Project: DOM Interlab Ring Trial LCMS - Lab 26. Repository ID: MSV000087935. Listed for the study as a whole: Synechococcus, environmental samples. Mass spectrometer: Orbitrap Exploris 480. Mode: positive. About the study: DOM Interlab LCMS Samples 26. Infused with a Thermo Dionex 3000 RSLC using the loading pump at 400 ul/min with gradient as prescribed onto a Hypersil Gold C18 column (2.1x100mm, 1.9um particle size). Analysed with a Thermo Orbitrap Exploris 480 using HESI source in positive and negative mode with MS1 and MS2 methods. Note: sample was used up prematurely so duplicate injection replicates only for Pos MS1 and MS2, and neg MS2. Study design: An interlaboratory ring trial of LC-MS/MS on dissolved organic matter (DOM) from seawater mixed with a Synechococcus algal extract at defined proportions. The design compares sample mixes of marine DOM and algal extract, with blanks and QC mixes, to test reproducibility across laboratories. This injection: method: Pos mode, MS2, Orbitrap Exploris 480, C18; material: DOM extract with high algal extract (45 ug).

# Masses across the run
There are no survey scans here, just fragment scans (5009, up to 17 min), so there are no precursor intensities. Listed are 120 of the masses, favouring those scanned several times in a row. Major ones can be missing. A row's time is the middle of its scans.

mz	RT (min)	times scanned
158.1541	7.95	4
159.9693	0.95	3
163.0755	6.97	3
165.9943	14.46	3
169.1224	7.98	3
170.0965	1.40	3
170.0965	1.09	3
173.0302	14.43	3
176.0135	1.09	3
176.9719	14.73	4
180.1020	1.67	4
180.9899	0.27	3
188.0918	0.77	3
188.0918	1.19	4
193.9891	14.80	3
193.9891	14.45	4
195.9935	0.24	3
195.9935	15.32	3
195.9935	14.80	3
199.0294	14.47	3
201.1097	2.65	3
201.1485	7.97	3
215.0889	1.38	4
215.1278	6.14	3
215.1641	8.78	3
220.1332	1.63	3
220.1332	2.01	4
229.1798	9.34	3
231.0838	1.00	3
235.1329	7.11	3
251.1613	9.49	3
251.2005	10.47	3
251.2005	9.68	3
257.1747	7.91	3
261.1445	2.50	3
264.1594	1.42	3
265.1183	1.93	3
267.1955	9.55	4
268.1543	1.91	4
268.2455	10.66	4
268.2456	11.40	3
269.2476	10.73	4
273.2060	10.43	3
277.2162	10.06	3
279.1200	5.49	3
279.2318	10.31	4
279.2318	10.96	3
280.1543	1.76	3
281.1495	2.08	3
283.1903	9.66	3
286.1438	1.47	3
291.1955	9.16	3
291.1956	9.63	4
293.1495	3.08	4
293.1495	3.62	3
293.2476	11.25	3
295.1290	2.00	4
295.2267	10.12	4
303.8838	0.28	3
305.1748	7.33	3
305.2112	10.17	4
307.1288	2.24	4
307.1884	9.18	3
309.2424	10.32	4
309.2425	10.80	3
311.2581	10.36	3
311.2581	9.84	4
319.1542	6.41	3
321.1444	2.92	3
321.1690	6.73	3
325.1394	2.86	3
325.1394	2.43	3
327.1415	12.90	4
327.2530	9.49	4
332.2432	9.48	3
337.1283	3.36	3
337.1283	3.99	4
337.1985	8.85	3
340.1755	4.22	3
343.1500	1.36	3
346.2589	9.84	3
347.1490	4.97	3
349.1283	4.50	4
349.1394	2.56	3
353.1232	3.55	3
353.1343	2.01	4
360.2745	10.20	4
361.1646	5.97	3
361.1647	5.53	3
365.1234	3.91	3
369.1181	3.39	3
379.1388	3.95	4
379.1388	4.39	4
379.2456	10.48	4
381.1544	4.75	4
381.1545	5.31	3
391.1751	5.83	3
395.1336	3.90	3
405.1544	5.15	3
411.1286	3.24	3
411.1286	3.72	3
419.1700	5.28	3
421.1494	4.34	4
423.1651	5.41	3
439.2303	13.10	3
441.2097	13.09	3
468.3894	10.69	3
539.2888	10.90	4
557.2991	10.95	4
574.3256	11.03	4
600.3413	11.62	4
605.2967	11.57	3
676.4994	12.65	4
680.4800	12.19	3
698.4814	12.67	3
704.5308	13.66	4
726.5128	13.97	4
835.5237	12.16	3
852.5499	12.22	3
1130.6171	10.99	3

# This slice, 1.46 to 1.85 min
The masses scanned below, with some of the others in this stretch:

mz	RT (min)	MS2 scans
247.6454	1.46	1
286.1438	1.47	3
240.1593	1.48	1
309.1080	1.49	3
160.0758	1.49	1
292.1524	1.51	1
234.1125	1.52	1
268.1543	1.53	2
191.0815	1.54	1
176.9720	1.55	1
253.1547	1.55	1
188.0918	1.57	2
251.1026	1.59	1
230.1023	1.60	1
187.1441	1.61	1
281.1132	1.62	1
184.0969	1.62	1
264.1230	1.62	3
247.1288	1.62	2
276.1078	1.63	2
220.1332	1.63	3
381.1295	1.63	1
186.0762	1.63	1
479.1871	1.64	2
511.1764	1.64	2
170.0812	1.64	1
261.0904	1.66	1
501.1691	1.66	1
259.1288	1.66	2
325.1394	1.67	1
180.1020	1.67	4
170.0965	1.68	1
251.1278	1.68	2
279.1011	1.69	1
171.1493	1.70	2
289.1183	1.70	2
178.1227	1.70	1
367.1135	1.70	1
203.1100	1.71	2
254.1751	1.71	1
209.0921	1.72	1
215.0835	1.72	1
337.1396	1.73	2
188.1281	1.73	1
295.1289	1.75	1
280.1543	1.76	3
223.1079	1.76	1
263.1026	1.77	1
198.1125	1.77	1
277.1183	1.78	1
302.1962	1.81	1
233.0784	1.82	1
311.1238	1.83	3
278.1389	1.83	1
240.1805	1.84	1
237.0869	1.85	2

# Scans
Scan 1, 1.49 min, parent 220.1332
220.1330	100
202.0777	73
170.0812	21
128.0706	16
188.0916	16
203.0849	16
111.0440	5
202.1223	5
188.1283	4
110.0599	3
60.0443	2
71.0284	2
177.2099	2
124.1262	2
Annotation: Tentative composition C13H18NO2+. This ion alone may not settle the call.

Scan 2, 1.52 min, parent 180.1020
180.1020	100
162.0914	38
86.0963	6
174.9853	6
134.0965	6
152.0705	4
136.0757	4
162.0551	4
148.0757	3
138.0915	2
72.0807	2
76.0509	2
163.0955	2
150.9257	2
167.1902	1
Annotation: C10H14NO2+; most likely C10H13NO2 as [M+H]+. No structure assigned.
Fragment ions: 72.0807 = C4H10N+; 134.0965 = C9H12N+ (CH2O2 lost); 136.0757 = C8H10NO+ (C2H4O lost); 138.0915 = C8H12NO+ (C2H2O lost); 148.0757 = C9H10NO+ (CH4O lost); 152.0705 = C8H10NO2+ (C2H4 lost); 162.0914 = C10H12NO+ (H2O lost); 180.1020 = precursor
Possible structures for C10H13NO2 [M+H]+ (probability): fusaric acid, CCCCc1ccc(C(=O)O)nc1, p=7%; CC(O)=C1CC(=O)C2=C1CCCN2, p=6%; none of these, p=87%

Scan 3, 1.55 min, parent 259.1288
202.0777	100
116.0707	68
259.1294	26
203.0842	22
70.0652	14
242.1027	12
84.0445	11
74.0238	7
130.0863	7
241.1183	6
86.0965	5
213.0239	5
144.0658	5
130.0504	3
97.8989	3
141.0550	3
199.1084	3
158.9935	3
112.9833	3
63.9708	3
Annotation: C11H19N2O5+; most likely C11H18N2O5 as [M+H]+. No structure assigned.

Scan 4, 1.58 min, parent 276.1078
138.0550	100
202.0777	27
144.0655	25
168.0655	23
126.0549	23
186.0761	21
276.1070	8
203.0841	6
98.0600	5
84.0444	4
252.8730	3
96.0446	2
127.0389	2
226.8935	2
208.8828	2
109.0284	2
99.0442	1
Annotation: Composition C11H18NO7+; not identified further. Class: Organooxygen compounds.
Fragment ions: 84.0444 = C4H6NO+; 98.0600 = C5H8NO+; 126.0549 = C6H8NO2+; 138.0550 = C7H8NO2+; 144.0655 = C6H10NO3+; 168.0655 = C8H10NO3+; 186.0761 = C8H12NO4+ (C3H6O3 lost); 276.1070 = precursor

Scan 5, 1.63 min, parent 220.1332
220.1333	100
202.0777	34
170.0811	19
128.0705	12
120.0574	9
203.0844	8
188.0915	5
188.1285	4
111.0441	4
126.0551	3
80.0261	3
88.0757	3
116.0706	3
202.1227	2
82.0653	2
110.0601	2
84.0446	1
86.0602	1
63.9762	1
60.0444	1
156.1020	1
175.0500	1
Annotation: Composition C13H18NO2+; not identified further. A better scan would help confirm this.

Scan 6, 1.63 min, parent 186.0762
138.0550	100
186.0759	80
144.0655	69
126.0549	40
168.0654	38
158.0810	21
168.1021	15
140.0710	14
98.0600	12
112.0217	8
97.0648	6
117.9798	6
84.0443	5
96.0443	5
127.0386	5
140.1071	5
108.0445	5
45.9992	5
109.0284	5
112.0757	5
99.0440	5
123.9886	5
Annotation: Composition C8H12NO4+; not identified further. Class: Organooxygen compounds.
Fragment ions: 84.0443 = C4H6NO+; 96.0443 = C5H6NO+ (C3H6O3 lost); 97.0648 = C6H9O+ (C2H3NO3 lost); 98.0600 = C5H8NO+ (C3H4O3 lost); 99.0440 = C5H7O2+ (C3H5NO2 lost); 108.0445 = C6H6NO+ (C2H6O3 lost); 109.0284 = C6H5O2+ (C2H7NO2 lost); 112.0757 = C6H10NO+ (C2H2O3 lost); 126.0549 = C6H8NO2+ (C2H4O2 lost); 127.0386 = C6H7O3+ (C2H5NO lost); 138.0550 = C7H8NO2+ (CH4O2 lost); 140.0710 = C7H10NO2+ (CH2O2 lost); 144.0655 = C6H10NO3+ (C2H2O lost); 158.0810 = C7H12NO3+ (CO lost); 168.0654 = C8H10NO3+ (H2O lost); 186.0759 = precursor

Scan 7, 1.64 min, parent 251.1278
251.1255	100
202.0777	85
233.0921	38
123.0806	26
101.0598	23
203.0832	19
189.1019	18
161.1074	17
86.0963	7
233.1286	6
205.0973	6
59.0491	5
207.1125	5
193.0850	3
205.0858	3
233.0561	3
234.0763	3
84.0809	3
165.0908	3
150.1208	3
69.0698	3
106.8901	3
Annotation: Tentative composition C14H19O4+.

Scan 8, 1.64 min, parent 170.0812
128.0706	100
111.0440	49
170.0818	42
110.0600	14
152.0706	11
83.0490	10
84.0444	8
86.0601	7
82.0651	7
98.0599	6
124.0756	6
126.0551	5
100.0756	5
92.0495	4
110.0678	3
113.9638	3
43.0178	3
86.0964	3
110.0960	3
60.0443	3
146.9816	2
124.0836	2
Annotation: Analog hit: 2-Acetamidophenol | CC(=O)Nc1ccccc1O | [M+H]+ | delta +18.0106 | +H2O. (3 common, 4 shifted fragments) Ion formula C8H12NO3+. The scaffold is a hypothesis.
Fragment ions: 82.0651 = C5H8N+ (C3H4O3 lost); 83.0490 = C5H7O+ (C3H5NO2 lost); 92.0495 = C6H6N+ (C2H6O3 lost); 98.0599 = C5H8NO+ (C3H4O2 lost); 100.0756 = C5H10NO+ (C3H2O2 lost); 110.0600 = C6H8NO+ (C2H4O2 lost); 111.0440 = C6H7O2+ (C2H5NO lost); 128.0706 = C6H10NO2+ (C2H2O lost); 152.0706 = C8H10NO2+ (H2O lost); 170.0818 = precursor

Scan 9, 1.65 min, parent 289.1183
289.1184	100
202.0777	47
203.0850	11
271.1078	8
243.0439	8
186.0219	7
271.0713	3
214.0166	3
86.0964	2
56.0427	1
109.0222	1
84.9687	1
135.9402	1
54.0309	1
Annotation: Tentative composition C15H17N2O4+. This spectrum alone may not be enough to confirm it.

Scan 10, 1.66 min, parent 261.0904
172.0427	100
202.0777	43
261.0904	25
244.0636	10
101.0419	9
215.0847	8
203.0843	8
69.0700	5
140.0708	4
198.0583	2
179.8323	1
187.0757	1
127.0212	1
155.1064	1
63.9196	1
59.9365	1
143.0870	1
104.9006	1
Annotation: C10H17N2O4S+; most likely C10H16N2O4S as [M+H]+. No structure assigned. Class: Carboxylic acids and derivatives.
Fragment ions: 69.0700 = C5H9+; 101.0419 = C5H9S+; 140.0708 = C7H10NO2+; 172.0427 = C7H10NO2S+ (C3H7NO2 lost); 215.0847 = C9H15N2O2S+ (CH2O2 lost); 244.0636 = C10H14NO4S+ (NH3 lost); 261.0904 = precursor

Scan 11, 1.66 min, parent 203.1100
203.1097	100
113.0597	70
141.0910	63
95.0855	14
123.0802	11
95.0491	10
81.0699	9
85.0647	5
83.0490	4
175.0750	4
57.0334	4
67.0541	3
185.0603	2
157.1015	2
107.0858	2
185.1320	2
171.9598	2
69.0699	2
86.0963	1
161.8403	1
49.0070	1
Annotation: C10H19O2S+; most likely C10H19O2S as [M]+. No structure assigned.
Fragment ions: 57.0334 = C3H5O+; 81.0699 = C6H9+; 83.0490 = C5H7O+; 85.0647 = C5H9O+; 95.0491 = C6H7O+; 95.0855 = C7H11+; 113.0597 = C6H9O2+ (C4H10S lost); 141.0910 = C8H13O2+ (C2H6S lost); 203.1097 = precursor

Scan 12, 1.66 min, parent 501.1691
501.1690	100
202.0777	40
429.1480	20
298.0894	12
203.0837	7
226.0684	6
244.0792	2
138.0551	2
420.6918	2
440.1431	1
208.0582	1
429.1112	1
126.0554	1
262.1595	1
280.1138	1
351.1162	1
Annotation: Composition C19H30N2NaO12+; not identified further. This ion alone may not settle the call.
Fragment ions: 138.0551 = C7H8NO2+; 226.0684 = C8H13NNaO5+; 244.0792 = C8H15NNaO6+; 298.0894 = C11H17NNaO7+; 429.1480 = C16H26N2NaO10+ (C3H4O2 lost); 501.1690 = precursor

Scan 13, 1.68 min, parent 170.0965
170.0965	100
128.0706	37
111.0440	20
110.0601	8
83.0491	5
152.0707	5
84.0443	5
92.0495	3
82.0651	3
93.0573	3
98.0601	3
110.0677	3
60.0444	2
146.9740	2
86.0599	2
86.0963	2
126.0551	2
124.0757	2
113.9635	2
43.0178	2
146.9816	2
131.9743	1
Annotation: Tentative composition C12H12N+.

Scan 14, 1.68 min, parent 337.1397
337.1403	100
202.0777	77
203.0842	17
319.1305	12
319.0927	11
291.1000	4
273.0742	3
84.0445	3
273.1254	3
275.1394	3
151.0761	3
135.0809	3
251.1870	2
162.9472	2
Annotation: Tentative composition C16H21N2O6+. This spectrum alone may not be enough to confirm it.

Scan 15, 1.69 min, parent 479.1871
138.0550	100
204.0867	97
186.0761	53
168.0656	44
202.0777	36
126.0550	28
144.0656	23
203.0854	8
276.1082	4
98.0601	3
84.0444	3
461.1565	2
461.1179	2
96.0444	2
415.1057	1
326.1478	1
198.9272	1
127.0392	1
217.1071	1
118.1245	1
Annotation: Likely (NAG)(NAM)-None, CC(=O)NC1C(OC2C(CO)OC(O)C(NC(C)=O)C2OC(C)C(=O)O)OC(CO)C(O)C1O or a close isomer (C19H32N2O13, [M+H-H2O]+). Class: Organooxygen compounds.
Fragment ions: 126.0550 = C6H8NO2+; 138.0550 = C7H8NO2+; 144.0656 = C6H10NO3+; 168.0656 = C8H10NO3+; 186.0761 = C8H12NO4+; 204.0867 = C8H14NO5+
Possible structures (probability): (NAG)(NAM)-None, CC(=O)NC1C(OC2C(CO)OC(O)C(NC(C)=O)C2OC(C)C(=O)O)OC(CO)C(O)C1O as [M+H-H2O]+, p=48%; (NAG)(anNAM)-None, CC(=O)NC1C(OC2C3COC(O3)C(NC(C)=O)C2OC(C)C(=O)O)OC(CO)C(O)C1O as [M+H]+, p=7%; beta-MurNAc-(1->4)-GlcpNAc, CC(=O)NC1C(O)OC(CO)C(OC2OC(CO)C(O)C(OC(C)C(=O)O)C2NC(C)=O)C1O as [M+H-H2O]+, p=7%; CC(=O)NC1C(OC(=O)C(C)OC2C(O)C(CO)OC(O)C2NC(C)=O)OC(CO)C(O)C1O as [M+H-H2O]+, p=3%; none of these, p=35%

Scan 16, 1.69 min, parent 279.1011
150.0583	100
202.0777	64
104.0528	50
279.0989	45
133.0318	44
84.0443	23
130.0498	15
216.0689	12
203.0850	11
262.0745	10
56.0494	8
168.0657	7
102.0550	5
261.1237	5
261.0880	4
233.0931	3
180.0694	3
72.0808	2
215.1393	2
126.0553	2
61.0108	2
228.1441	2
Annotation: [M+H]+ of C10H18N2O5S; best candidate, uncertain: gamma-Glutamylmethionine, CSCCC(NC(=O)CCC(N)C(=O)O)C(=O)O. Class: Carboxylic acids and derivatives.
Fragment ions: 56.0494 = C3H6N+; 84.0443 = C4H6NO+; 102.0550 = C4H8NO2+; 104.0528 = C4H10NS+; 130.0498 = C5H8NO3+; 133.0318 = C5H9O2S+; 150.0583 = C5H12NO2S+; 168.0657 = C8H10NO3+; 216.0689 = C9H14NO3S+ (CH5NO2 lost); 262.0745 = C10H16NO5S+ (NH3 lost); 279.0989 = precursor
Possible structures for C10H18N2O5S [M+H]+ (probability): gamma-Glutamylmethionine, CSCCC(NC(=O)CCC(N)C(=O)O)C(=O)O, p=54%; Glu-Met, CSCCC(NC(=O)C(N)CCC(=O)O)C(=O)O, p=3%; none of these, p=43%

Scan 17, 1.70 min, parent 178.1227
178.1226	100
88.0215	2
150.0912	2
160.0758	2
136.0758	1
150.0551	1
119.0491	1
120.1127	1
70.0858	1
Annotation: Tentative composition C11H16NO+.

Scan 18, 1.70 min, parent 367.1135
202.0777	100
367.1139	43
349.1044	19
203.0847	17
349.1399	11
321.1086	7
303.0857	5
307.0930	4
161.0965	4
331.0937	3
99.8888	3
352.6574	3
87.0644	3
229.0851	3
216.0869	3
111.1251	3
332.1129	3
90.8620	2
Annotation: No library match. Ranked ion formulas (unconfirmed): C17H23N2O3S2+ 0.13.

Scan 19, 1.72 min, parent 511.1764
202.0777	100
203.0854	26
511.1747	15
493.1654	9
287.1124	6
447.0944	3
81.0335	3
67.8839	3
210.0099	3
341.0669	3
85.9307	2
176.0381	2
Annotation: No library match. No confident formula.

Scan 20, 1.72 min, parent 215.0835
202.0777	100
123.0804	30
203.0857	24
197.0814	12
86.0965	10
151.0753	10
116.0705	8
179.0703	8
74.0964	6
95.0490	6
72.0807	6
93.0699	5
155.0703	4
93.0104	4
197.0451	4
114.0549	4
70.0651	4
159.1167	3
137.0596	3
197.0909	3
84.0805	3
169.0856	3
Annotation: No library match. No confident formula. Fragments with one fitting formula: 151.0753 C9H11O2+, 116.0705 C5H10NO2+, 95.0490 C6H7O+, 86.0965 C5H12N+, 74.0964 C4H12N+, 72.0807 C4H10N+.

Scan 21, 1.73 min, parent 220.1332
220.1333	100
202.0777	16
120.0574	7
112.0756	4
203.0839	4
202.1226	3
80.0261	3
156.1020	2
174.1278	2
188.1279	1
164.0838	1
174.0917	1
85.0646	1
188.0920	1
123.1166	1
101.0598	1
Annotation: C13H18NO2+; most likely C13H17NO2 as [M+H]+. No structure assigned.
Fragment ions: 80.0261 = C5H4O+•; 85.0646 = C5H9O+; 112.0756 = C6H10NO+; 120.0574 = C8H8O+•; 156.1020 = C8H14NO2+ (C5H4 lost); 174.0917 = C11H12NO+ (C2H6O lost); 174.1278 = C12H16N+ (CH2O2 lost); 202.1226 = C13H16NO+ (H2O lost); 220.1333 = precursor

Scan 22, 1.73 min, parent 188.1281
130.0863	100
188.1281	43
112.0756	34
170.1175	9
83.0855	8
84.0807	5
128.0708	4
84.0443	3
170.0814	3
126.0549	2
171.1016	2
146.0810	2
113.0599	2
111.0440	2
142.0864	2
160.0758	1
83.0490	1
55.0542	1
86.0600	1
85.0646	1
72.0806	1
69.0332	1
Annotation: [M+H]+ of C9H17NO3; best candidate, uncertain: CC(=O)CC(C)NCCCC(=O)O. Class: Carboxylic acids and derivatives.
Fragment ions: 83.0855 = C6H11+; 84.0807 = C5H10N+; 112.0756 = C6H10NO+ (C3H8O2 lost); 128.0708 = C6H10NO2+ (C3H8O lost); 130.0863 = C6H12NO2+ (C3H6O lost); 170.1175 = C9H16NO2+ (H2O lost); 188.1281 = precursor
Possible structures for C9H17NO3 [M+H]+ (probability): CC(=O)CC(C)NCCCC(=O)O, p=56%; CC(=O)CC(C)NC(C)(C)C(=O)O, p=13%; none of these, p=31%

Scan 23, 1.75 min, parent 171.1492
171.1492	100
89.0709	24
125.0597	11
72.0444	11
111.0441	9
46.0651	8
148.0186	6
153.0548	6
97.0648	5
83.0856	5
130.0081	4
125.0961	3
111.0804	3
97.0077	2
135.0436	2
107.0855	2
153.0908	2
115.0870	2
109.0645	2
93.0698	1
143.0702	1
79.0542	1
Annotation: C9H19N2O+; most likely C9H18N2O as [M+H]+. No structure assigned.
Fragment ions: 46.0651 = C2H8N+; 72.0444 = C3H6NO+ (C6H13N lost); 79.0542 = C6H7+; 83.0856 = C6H11+ (C3H8N2O lost); 89.0709 = C3H9N2O+ (C6H10 lost); 93.0698 = C7H9+; 97.0648 = C6H9O+ (C3H10N2 lost); 107.0855 = C8H11+; 111.0804 = C7H11O+ (C2H8N2 lost); 115.0870 = C5H11N2O+ (C4H8 lost); 125.0961 = C8H13O+ (CH6N2 lost); 171.1492 = precursor

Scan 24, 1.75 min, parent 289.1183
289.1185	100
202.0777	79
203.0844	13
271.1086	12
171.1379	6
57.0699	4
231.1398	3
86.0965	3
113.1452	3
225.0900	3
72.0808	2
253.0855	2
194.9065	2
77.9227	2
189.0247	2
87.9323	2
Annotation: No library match. No confident formula. Losses from the precursor: H2O to 271.1086. Fragments with one fitting formula: 171.1379 C10H19O2+.

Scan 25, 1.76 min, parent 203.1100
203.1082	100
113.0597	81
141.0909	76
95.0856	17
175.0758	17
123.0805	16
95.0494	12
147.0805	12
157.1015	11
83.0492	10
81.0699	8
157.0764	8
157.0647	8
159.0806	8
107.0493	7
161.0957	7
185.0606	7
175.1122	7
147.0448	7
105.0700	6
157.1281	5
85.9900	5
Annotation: C10H19O2S+; most likely C10H19O2S as [M]+. No structure assigned.
Fragment ions: 81.0699 = C6H9+; 83.0492 = C5H7O+; 95.0494 = C6H7O+; 95.0856 = C7H11+; 105.0700 = C8H9+; 107.0493 = C7H7O+; 113.0597 = C6H9O2+ (C4H10S lost); 141.0909 = C8H13O2+ (C2H6S lost); 203.1082 = precursor

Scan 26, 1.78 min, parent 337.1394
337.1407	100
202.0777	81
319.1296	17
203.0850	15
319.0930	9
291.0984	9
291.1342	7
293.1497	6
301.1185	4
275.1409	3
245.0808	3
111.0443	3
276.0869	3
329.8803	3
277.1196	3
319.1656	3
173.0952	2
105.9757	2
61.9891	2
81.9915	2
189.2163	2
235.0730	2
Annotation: Tentative composition C16H21N2O6+. This spectrum alone may not be enough to confirm it.

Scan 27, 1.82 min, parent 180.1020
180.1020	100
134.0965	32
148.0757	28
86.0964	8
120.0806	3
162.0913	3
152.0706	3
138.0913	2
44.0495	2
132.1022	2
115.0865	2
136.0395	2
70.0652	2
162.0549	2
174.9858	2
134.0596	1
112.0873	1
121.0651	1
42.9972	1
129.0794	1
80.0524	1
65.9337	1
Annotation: Composition C10H14NO2+; not identified further.
Fragment ions: 44.0495 = C2H6N+; 70.0652 = C4H8N+; 120.0806 = C8H10N+ (C2H4O2 lost); 134.0596 = C8H8NO+ (C2H6O lost); 134.0965 = C9H12N+ (CH2O2 lost); 136.0395 = C7H6NO2+ (C3H8 lost); 138.0913 = C8H12NO+ (C2H2O lost); 148.0757 = C9H10NO+ (CH4O lost); 152.0706 = C8H10NO2+ (C2H4 lost); 162.0913 = C10H12NO+ (H2O lost); 180.1020 = precursor

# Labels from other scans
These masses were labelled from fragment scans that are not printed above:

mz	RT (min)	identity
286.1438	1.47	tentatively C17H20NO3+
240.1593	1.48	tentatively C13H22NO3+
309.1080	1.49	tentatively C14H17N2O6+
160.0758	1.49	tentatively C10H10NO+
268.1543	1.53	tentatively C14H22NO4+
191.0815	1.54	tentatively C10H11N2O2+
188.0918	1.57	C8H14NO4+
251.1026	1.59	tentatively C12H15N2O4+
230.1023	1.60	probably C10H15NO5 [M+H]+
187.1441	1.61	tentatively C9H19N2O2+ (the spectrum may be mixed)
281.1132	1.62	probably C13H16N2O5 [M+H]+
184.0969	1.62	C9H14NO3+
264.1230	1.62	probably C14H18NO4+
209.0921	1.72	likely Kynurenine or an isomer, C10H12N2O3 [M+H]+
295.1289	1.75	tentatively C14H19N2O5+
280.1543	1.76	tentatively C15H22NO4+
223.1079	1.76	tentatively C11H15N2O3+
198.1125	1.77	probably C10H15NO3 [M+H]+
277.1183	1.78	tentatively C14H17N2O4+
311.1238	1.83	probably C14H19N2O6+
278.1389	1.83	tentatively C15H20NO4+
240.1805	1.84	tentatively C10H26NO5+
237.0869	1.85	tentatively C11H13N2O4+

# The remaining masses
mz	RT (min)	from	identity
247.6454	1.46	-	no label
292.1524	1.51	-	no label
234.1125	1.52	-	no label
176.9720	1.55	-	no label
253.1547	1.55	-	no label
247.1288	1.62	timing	probably [M+NH4]+ of the molecule that gives 230.1023 (C10H15NO5)
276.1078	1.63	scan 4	C11H18NO7+
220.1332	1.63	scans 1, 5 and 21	probably C13H17NO2 [M+H]+
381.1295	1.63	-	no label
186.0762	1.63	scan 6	C8H12NO4+
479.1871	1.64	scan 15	likely (NAG)(NAM)-None or an isomer, C19H32N2O13 [M+H-H2O]+
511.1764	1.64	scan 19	no label
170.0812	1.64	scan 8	C8H12NO3+
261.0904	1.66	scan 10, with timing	probably [M+H-H2O]+ of the molecule that gives 279.1011 (tentatively gamma-Glutamylmethionine)
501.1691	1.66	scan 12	probably C19H30N2NaO12+
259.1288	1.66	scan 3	probably C11H18N2O5 [M+H]+
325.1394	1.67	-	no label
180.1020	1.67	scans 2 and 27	probably C10H13NO2 [M+H]+
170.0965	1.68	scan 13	tentatively C12H12N+
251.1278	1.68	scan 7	tentatively C14H19O4+
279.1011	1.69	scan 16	tentatively gamma-Glutamylmethionine, C10H18N2O5S [M+H]+
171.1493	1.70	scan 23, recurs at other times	probably C9H18N2O [M+H]+ (perhaps background, or a peak's tail)
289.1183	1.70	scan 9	tentatively C15H17N2O4+
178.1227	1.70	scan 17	tentatively C11H16NO+
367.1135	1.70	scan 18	no label
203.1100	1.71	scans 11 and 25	probably C10H19O2S [M]+
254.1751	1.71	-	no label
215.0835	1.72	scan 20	no label
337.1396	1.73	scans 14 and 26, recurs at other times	tentatively C16H21N2O6+ (perhaps background, or a peak's tail)
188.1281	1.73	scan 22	tentatively CC(=O)CC(C)NCCCC(=O)O, C9H17NO3 [M+H]+
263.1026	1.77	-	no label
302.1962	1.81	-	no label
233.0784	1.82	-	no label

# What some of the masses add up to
- At 1.60 min, 2 masses probably come from one molecule, C10H15NO5: 230.1023 [M+H]+ and 247.1288 [M+NH4]+.
- At 1.69 min, 2 masses probably come from one molecule, tentatively gamma-Glutamylmethionine (C10H18N2O5S): 279.1011 [M+H]+ and 261.0904 [M+H-H2O]+.